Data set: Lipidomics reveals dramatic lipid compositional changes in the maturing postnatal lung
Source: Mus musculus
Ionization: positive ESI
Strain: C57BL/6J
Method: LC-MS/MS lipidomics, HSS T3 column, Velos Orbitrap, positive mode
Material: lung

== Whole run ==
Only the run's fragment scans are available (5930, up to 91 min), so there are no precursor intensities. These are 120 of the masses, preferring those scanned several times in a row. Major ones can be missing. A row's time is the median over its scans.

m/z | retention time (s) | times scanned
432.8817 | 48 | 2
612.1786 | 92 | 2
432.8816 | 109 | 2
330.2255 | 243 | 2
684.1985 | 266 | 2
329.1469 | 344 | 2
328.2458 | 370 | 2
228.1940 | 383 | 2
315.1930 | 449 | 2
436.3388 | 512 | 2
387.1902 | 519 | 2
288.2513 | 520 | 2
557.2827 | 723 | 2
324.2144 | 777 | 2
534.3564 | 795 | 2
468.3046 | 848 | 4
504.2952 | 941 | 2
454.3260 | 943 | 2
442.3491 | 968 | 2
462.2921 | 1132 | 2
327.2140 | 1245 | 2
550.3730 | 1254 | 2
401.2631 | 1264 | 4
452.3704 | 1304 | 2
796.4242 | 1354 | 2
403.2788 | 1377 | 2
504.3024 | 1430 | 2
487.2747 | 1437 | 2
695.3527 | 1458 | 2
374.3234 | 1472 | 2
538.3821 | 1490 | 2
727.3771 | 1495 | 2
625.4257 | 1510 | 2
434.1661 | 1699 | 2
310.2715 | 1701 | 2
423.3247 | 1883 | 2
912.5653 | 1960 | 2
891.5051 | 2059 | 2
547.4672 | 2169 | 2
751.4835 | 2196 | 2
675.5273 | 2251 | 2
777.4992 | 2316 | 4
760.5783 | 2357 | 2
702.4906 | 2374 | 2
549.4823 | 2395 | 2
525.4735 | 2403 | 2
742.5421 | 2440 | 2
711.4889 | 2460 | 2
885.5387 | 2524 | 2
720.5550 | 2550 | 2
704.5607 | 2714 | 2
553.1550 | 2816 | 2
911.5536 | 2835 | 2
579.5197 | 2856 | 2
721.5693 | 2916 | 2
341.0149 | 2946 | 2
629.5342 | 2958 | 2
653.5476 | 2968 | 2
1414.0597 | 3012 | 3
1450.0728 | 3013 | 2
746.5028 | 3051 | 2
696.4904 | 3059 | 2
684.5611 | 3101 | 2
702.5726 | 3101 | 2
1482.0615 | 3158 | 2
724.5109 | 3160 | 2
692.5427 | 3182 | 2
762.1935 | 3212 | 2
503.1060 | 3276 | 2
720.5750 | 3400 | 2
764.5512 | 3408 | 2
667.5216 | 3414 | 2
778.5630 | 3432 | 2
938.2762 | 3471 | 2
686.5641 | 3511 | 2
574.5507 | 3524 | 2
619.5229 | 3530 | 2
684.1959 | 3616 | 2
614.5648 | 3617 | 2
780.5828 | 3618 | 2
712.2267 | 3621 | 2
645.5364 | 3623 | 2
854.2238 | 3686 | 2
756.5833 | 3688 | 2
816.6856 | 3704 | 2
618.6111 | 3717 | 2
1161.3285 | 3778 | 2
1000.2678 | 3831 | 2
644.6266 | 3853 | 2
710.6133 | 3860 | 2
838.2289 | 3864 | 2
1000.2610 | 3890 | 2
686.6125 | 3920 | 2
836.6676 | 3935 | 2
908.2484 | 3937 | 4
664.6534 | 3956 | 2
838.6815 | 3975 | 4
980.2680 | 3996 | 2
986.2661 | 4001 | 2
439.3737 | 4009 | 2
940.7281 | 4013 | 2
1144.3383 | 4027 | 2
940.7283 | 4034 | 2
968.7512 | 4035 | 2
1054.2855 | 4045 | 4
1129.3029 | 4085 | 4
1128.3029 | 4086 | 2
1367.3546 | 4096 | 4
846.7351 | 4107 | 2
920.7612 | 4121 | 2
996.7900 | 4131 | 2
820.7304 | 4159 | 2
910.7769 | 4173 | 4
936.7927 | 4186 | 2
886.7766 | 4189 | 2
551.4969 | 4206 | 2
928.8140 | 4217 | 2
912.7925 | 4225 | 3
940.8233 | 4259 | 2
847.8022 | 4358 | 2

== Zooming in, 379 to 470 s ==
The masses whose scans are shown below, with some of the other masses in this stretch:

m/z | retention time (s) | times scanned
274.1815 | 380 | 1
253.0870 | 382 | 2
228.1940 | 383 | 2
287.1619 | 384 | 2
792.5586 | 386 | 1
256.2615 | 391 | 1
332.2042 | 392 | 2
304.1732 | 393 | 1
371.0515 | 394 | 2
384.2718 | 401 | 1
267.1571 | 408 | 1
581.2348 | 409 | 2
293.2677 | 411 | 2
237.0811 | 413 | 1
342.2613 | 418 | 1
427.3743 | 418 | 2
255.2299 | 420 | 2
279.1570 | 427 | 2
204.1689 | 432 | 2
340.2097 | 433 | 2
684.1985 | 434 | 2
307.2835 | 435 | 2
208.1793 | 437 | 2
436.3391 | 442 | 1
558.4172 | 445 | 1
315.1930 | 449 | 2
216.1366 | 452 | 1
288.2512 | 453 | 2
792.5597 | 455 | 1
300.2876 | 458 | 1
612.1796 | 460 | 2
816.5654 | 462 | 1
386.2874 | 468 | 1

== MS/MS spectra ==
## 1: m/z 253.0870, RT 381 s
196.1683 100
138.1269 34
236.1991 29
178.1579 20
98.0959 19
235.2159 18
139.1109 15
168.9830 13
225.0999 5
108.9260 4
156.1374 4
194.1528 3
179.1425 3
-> Fragments with one fitting formula: 139.1109 C9H15O+.

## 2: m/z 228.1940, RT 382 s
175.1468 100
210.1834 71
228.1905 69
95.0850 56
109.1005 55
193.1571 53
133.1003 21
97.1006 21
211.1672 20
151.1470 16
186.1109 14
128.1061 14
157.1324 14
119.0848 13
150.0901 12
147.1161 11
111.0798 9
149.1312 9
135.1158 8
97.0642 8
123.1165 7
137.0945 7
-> Composition C13H26NO2+; not identified further. Confidence 1.00. Class: Fatty Acyls.
Fragment ions:
95.0850 C7H11+
97.0642 C6H9O+
97.1006 C7H13+
109.1005 C8H13+
111.0798 C7H11O+
119.0848 C9H11+
123.1165 C9H15+
128.1061 C7H14NO+
133.1003 C10H13+
135.1158 C10H15+
147.1161 C11H15+
149.1312 C11H17+
151.1470 C11H19+ loss of C2H7NO2
175.1468 C13H19+ loss of 2 H2O + NH3
193.1571 C13H21O+ loss of H2O + NH3
210.1834 C13H24NO+ loss of H2O
211.1672 C13H23O2+ loss of NH3

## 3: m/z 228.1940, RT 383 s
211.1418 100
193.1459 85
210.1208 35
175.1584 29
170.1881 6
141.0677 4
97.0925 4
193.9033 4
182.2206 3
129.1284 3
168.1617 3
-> Composition C13H26NO2+; not identified further. A better scan would help confirm this. Some main peaks are unassigned, so the spectrum may be mixed.

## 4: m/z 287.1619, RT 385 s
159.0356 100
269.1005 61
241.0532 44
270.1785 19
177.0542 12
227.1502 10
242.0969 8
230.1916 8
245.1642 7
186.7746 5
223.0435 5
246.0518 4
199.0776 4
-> Composition C18H23O3+; not identified further. A better scan would help confirm this. Some main peaks are unassigned, so the spectrum may be mixed.

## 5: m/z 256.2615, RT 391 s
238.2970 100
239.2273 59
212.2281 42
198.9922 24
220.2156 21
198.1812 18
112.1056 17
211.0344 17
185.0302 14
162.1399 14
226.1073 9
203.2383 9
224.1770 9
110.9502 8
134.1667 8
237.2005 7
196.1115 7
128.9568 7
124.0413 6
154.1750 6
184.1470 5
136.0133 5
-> Tentative composition C16H34NO+. Some main peaks are unassigned, so the spectrum may be mixed.

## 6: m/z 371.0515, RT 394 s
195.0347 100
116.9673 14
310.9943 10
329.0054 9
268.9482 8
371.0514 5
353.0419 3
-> Likely metal adduct ion. A better scan would help confirm this. Confidence 0.76.

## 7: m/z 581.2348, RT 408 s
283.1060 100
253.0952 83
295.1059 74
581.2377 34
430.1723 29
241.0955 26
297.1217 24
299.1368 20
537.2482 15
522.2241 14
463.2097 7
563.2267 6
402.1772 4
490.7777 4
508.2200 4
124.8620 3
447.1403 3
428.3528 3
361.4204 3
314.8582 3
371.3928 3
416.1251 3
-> Likely formula C33H32N4O6 ([M+H]+, ion C33H33N4O6+). Confidence 0.73. Class: Tetrapyrroles and derivatives.
Fragment ions:
241.0955 C14H13N2O2+
253.0952 C15H13N2O2+
283.1060 C16H15N2O3+
295.1059 C17H15N2O3+
297.1217 C17H17N2O3+
299.1368 C17H19N2O3+
402.1772 C24H24N3O3+
430.1723 C25H24N3O4+
537.2482 C32H33N4O4+ loss of CO2
563.2267 C33H31N4O5+ loss of H2O
581.2377 precursor
Possible structures for C33H32N4O6 [M+H]+ (probability):
C#CC1=C(C)C(=O)NC1=Cc1[nH]c(C=C2N=C(C=C3NC(=O)C(C=C)=C3C)C(C)=C2CCC(=O)O)c(CCC(=O)O)c1C (in silico) 7%
C=CC1=C(C)C(=Cc2[nH]c(C=C3NC(=O)C(C=CC(=O)O)=C3C)c(C)c2C=C)N=C1C=C1NC(=O)C(CCC(=O)O)=C1C (in silico) 3%
other 90%

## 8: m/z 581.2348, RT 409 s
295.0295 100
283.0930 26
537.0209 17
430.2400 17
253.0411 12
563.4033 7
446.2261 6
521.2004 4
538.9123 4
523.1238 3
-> Tentative composition C33H33N4O6+. A better scan would help confirm this. Some main peaks are unassigned, so the spectrum may be mixed.

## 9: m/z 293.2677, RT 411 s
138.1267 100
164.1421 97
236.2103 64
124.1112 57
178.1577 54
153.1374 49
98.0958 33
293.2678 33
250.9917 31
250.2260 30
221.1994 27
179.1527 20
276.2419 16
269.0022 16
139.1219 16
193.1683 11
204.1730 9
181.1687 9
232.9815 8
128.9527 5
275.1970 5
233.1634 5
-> Likely formula C17H32N4 ([M+H]+, ion C17H33N4+). Confidence 0.95.
Fragment ions:
98.0958 C6H12N+
124.1112 C8H14N+
138.1267 C9H16N+
139.1219 C8H15N2+
153.1374 C9H17N2+
164.1421 C11H18N+
178.1577 C12H20N+
179.1527 C11H19N2+
181.1687 C11H21N2+
193.1683 C12H21N2+
204.1730 C14H22N+ loss of C3H11N3
221.1994 C14H25N2+ loss of C3H8N2
236.2103 C14H26N3+ loss of C3H7N
250.2260 C15H28N3+ loss of C2H5N
276.2419 C17H30N3+ loss of NH3
293.2678 precursor

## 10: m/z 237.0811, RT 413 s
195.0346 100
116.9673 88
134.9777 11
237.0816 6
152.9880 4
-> Likely inorganic or metal-containing ion. Confidence 0.93.

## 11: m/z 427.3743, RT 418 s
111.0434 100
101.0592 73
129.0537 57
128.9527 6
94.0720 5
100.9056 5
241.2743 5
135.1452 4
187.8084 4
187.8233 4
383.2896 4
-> Likely formula C26H50O4 ([M+H]+, ion C26H51O4+). Confidence 0.98. Class: Fatty Acyls.
Fragment ions:
101.0592 C5H9O2+
111.0434 C6H7O2+
129.0537 C6H9O3+
Possible structures for C26H50O4 [M+H]+ (probability):
bis(8-methylnonyl) hexanedioate, CC(C)CCCCCCCOC(=O)CCCCC(=O)OCCCCCCCC(C)C 21%
didecyl hexanedioate, CCCCCCCCCCOC(=O)CCCCC(=O)OCCCCCCCCCC 8%
bis(5-methyl-2-propan-2-ylhexyl) hexanedioate, CC(C)CCC(COC(=O)CCCCC(=O)OCC(CCC(C)C)C(C)C)C(C)C 3%
other 68%

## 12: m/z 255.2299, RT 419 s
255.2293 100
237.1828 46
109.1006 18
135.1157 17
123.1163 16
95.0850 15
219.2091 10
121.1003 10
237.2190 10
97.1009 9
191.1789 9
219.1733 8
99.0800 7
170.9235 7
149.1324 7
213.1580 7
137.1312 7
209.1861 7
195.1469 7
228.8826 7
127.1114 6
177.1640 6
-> Composition C16H31O2+; not identified further. Confidence 1.00.
Fragment ions:
95.0850 C7H11+
97.1009 C7H13+
99.0800 C6H11O+
109.1006 C8H13+
121.1003 C9H13+
123.1163 C9H15+
127.1114 C8H15O+
135.1157 C10H15+
137.1312 C10H17+
191.1789 C14H23+
219.2091 C16H27+ loss of 2 H2O
237.2190 C16H29O+ loss of H2O
255.2293 precursor

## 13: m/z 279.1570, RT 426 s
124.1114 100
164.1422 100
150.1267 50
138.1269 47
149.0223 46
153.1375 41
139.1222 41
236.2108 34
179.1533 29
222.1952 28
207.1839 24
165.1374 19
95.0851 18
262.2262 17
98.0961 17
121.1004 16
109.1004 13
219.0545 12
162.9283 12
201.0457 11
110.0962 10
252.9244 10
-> Tentative composition C16H23O4+.

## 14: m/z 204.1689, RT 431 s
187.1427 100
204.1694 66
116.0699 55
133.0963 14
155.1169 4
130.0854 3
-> Composition C9H22N3O2+; not identified further. Confidence 0.99.
Fragment ions:
116.0699 C5H10NO2+ loss of C4H12N2
133.0963 C5H13N2O2+ loss of C4H9N
155.1169 C8H15N2O+
187.1427 C9H19N2O2+ loss of NH3
204.1694 precursor
Possible structures for C9H21N3O2 [M+H]+ (probability):
methyl N-[3-(4-aminobutylamino)propyl]carbamate, COC(=O)NCCCNCCCCN 10%
NCCCNCCCCNC(=O)CO (in silico) 3%
methyl N-[4-(3-aminopropylamino)butyl]carbamate, COC(=O)NCCCCNCCCN (in silico) 3%
other 84%

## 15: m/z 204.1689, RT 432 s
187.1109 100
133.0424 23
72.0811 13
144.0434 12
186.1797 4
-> Composition C9H22N3O2+; not identified further. A better scan would help confirm this. Some main peaks are unassigned, so the spectrum may be mixed.

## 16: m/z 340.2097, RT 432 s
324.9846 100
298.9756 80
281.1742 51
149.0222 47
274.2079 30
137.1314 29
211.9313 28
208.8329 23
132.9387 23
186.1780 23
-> Losses from the precursor: C8H13NO5 to 137.1314. Fragments with one fitting formula: 137.1314 C10H17+.

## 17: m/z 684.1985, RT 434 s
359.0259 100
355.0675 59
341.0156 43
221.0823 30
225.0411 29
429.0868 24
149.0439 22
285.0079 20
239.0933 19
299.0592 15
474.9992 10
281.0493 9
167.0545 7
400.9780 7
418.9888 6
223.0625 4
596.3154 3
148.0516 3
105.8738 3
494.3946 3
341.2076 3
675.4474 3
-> Likely siloxane background ion. Confidence 0.95.

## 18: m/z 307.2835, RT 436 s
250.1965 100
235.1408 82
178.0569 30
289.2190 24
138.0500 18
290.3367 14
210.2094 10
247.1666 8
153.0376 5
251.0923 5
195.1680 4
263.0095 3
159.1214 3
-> Composition C18H35N4+; not identified further. A better scan would help confirm this. Some main peaks are unassigned, so the spectrum may be mixed.

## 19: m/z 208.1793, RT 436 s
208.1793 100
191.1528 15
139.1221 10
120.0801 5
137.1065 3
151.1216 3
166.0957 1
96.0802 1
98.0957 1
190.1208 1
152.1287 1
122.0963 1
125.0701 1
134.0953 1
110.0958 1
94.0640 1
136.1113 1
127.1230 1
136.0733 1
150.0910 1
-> Composition C12H22N3+; not identified further. Confidence 0.97.
Fragment ions:
94.0640 C6H8N+
96.0802 C6H10N+
98.0957 C6H12N+
110.0958 C7H12N+ loss of C5H10N2
120.0801 C8H10N+ loss of C4H12N2
122.0963 C8H12N+ loss of C4H10N2
134.0953 C9H12N+ loss of C3H10N2
136.1113 C9H14N+ loss of C3H8N2
137.1065 C8H13N2+ loss of C4H9N
139.1221 C8H15N2+ loss of C4H7N
151.1216 C9H15N2+ loss of C3H7N
191.1528 C12H19N2+ loss of NH3
208.1793 precursor
Possible structures for C12H21N3 [M+H]+ (probability):
CC12CN3CC(C)(CN(C1)C3(C)C)C2=N (in silico) 5%
1,6,11-triazatetracyclo[10.3.0.02,6.07,11]pentadecane, C1CC2N(C1)C1CCCN1C1CCCN21 4%
CC#CCNC1(CN)CN2CCC1CC2 4%
other 87%

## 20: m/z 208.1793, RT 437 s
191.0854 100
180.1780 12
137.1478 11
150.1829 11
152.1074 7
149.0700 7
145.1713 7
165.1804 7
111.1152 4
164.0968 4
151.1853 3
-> Composition C12H22N3+; not identified further. A better scan would help confirm this. Some main peaks are unassigned, so the spectrum may be mixed.

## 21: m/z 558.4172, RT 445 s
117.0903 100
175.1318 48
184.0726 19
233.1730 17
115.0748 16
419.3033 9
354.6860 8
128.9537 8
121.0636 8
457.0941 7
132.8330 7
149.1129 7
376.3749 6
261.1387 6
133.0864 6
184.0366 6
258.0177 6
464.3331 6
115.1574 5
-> Tentative composition C27H60NO10+. This spectrum alone may not be enough to confirm it. Confidence 0.62.
Fragment ions:
115.0748 C6H11O2+
117.0903 C6H13O2+
121.0636 C8H9O+
175.1318 C9H19O3+
233.1730 C12H25O4+
Possible structures for C27H56O10 [M+NH4]+ (probability):
PPG (9), CC(O)COC(C)COC(C)COC(C)COC(C)COC(C)COC(C)COC(C)COC(C)CO 35%
other 65%

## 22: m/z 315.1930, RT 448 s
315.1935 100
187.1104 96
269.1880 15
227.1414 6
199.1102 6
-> Putatively 1,4a-dimethyl-9-oxo-7-propan-2-yl-3,4,10,10a-tetrahydro-2H-phenanthrene-1-carboxylic acid (C20H26O3, [M+H]+): CC(C)c1ccc2c(c1)C(=O)CC1C(C)(C(=O)O)CCCC21C Stereochemistry is not determined. Compound class: Prenol lipids.
Fragment ions:
187.1104 C13H15O+
199.1102 C14H15O+
227.1414 C16H19O+ loss of C4H8O2
269.1880 C19H25O+ loss of CH2O2
315.1935 precursor

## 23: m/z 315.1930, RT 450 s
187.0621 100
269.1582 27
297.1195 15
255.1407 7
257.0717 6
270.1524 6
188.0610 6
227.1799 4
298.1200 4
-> Composition C20H27O3+; not identified further. A better scan would help confirm this. Some main peaks are unassigned, so the spectrum may be mixed.

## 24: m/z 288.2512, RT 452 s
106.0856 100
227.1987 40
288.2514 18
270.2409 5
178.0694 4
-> [M+H]+ of C16H33NO3; probably Lauryl diethanolamide, CCCCCCCCCCCC(=O)N(CCO)CCO or a near isomer. Confidence 0.83. Class: Fatty Acyls.
Fragment ions:
106.0856 C4H12NO2+
227.1987 C14H27O2+ loss of C2H7NO
270.2409 C16H32NO2+ loss of H2O
288.2514 precursor
Possible structures for C16H33NO3 [M+H]+ (probability):
Lauryl diethanolamide, CCCCCCCCCCCC(=O)N(CCO)CCO 43%
other 57%

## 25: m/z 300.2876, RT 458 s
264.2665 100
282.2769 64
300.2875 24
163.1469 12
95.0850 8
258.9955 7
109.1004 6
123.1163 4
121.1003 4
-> Likely formula C18H37NO2 ([M+H]+, ion C18H38NO2+). Confidence 0.90.
Fragment ions:
95.0850 C7H11+
109.1004 C8H13+
163.1469 C12H19+
264.2665 C18H34N+ loss of 2 H2O
282.2769 C18H36NO+ loss of H2O
300.2875 precursor

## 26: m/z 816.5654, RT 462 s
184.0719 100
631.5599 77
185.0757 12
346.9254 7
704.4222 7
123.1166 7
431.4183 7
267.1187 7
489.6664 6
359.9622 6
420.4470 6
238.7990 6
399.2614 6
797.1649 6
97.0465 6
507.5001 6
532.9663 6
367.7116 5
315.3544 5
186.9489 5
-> Fragments are those of a phosphatidylserine. Mass fits PS 38:2, C44H82NO10P, as [M+H]+.
Fragment ions:
123.1166 C9H15+
399.2614 C22H40O4P+
631.5599 C41H75O4+

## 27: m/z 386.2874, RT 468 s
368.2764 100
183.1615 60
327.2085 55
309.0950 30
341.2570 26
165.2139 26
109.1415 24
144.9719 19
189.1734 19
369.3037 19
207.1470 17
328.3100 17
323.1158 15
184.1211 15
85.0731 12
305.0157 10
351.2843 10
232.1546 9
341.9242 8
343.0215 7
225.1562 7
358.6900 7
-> Tentative composition C21H40NO5+.

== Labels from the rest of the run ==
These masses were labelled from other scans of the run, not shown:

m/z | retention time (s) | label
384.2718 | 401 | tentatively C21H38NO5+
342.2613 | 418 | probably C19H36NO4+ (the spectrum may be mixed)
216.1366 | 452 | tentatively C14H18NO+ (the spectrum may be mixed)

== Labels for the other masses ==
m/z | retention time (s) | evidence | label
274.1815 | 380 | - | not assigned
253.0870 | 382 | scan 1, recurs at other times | not assigned (perhaps background, or a peak's tail)
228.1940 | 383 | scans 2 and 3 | C13H26NO2+
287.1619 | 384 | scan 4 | probably C18H23O3+ (the spectrum may be mixed)
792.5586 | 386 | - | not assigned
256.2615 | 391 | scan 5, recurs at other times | tentatively C16H34NO+ (the spectrum may be mixed) (perhaps background, or a peak's tail)
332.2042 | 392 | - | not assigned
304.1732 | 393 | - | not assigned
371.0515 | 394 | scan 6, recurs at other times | probably a metal adduct ion (perhaps background, or a peak's tail)
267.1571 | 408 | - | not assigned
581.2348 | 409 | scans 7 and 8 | probably C33H32N4O6 [M+H]+
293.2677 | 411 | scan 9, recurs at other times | probably C17H32N4 [M+H]+ (perhaps background, or a peak's tail)
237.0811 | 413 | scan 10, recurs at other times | probably an inorganic or metal-containing ion (perhaps background, or a peak's tail)
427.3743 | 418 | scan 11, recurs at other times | probably C26H50O4 [M+H]+ (perhaps background, or a peak's tail)
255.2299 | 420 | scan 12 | C16H31O2+
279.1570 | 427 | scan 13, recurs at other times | tentatively C16H23O4+ (perhaps background, or a peak's tail)
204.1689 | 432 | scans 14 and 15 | C9H22N3O2+
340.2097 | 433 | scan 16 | not assigned
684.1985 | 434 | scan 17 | probably a siloxane background ion
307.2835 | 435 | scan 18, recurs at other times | probably C18H35N4+ (the spectrum may be mixed) (perhaps background, or a peak's tail)
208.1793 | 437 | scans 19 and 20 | C12H22N3+
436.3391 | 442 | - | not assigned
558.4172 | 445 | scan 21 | tentatively C27H60NO10+
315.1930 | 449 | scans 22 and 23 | putatively 1,4a-dimethyl-9-oxo-7-propan-2-yl-3,4,10,10a-tetrahydro-2H-phenanthrene-1-carboxylic acid, C20H26O3 [M+H]+
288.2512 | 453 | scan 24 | likely Lauryl diethanolamide or an isomer, C16H33NO3 [M+H]+, usually a lab contaminant
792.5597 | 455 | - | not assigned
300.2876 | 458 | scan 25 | probably C18H37NO2 [M+H]+
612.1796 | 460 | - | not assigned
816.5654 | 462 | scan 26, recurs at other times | PS 38:2, C44H82NO10P [M+H]+ (perhaps background, or a peak's tail)
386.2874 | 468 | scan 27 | tentatively C21H40NO5+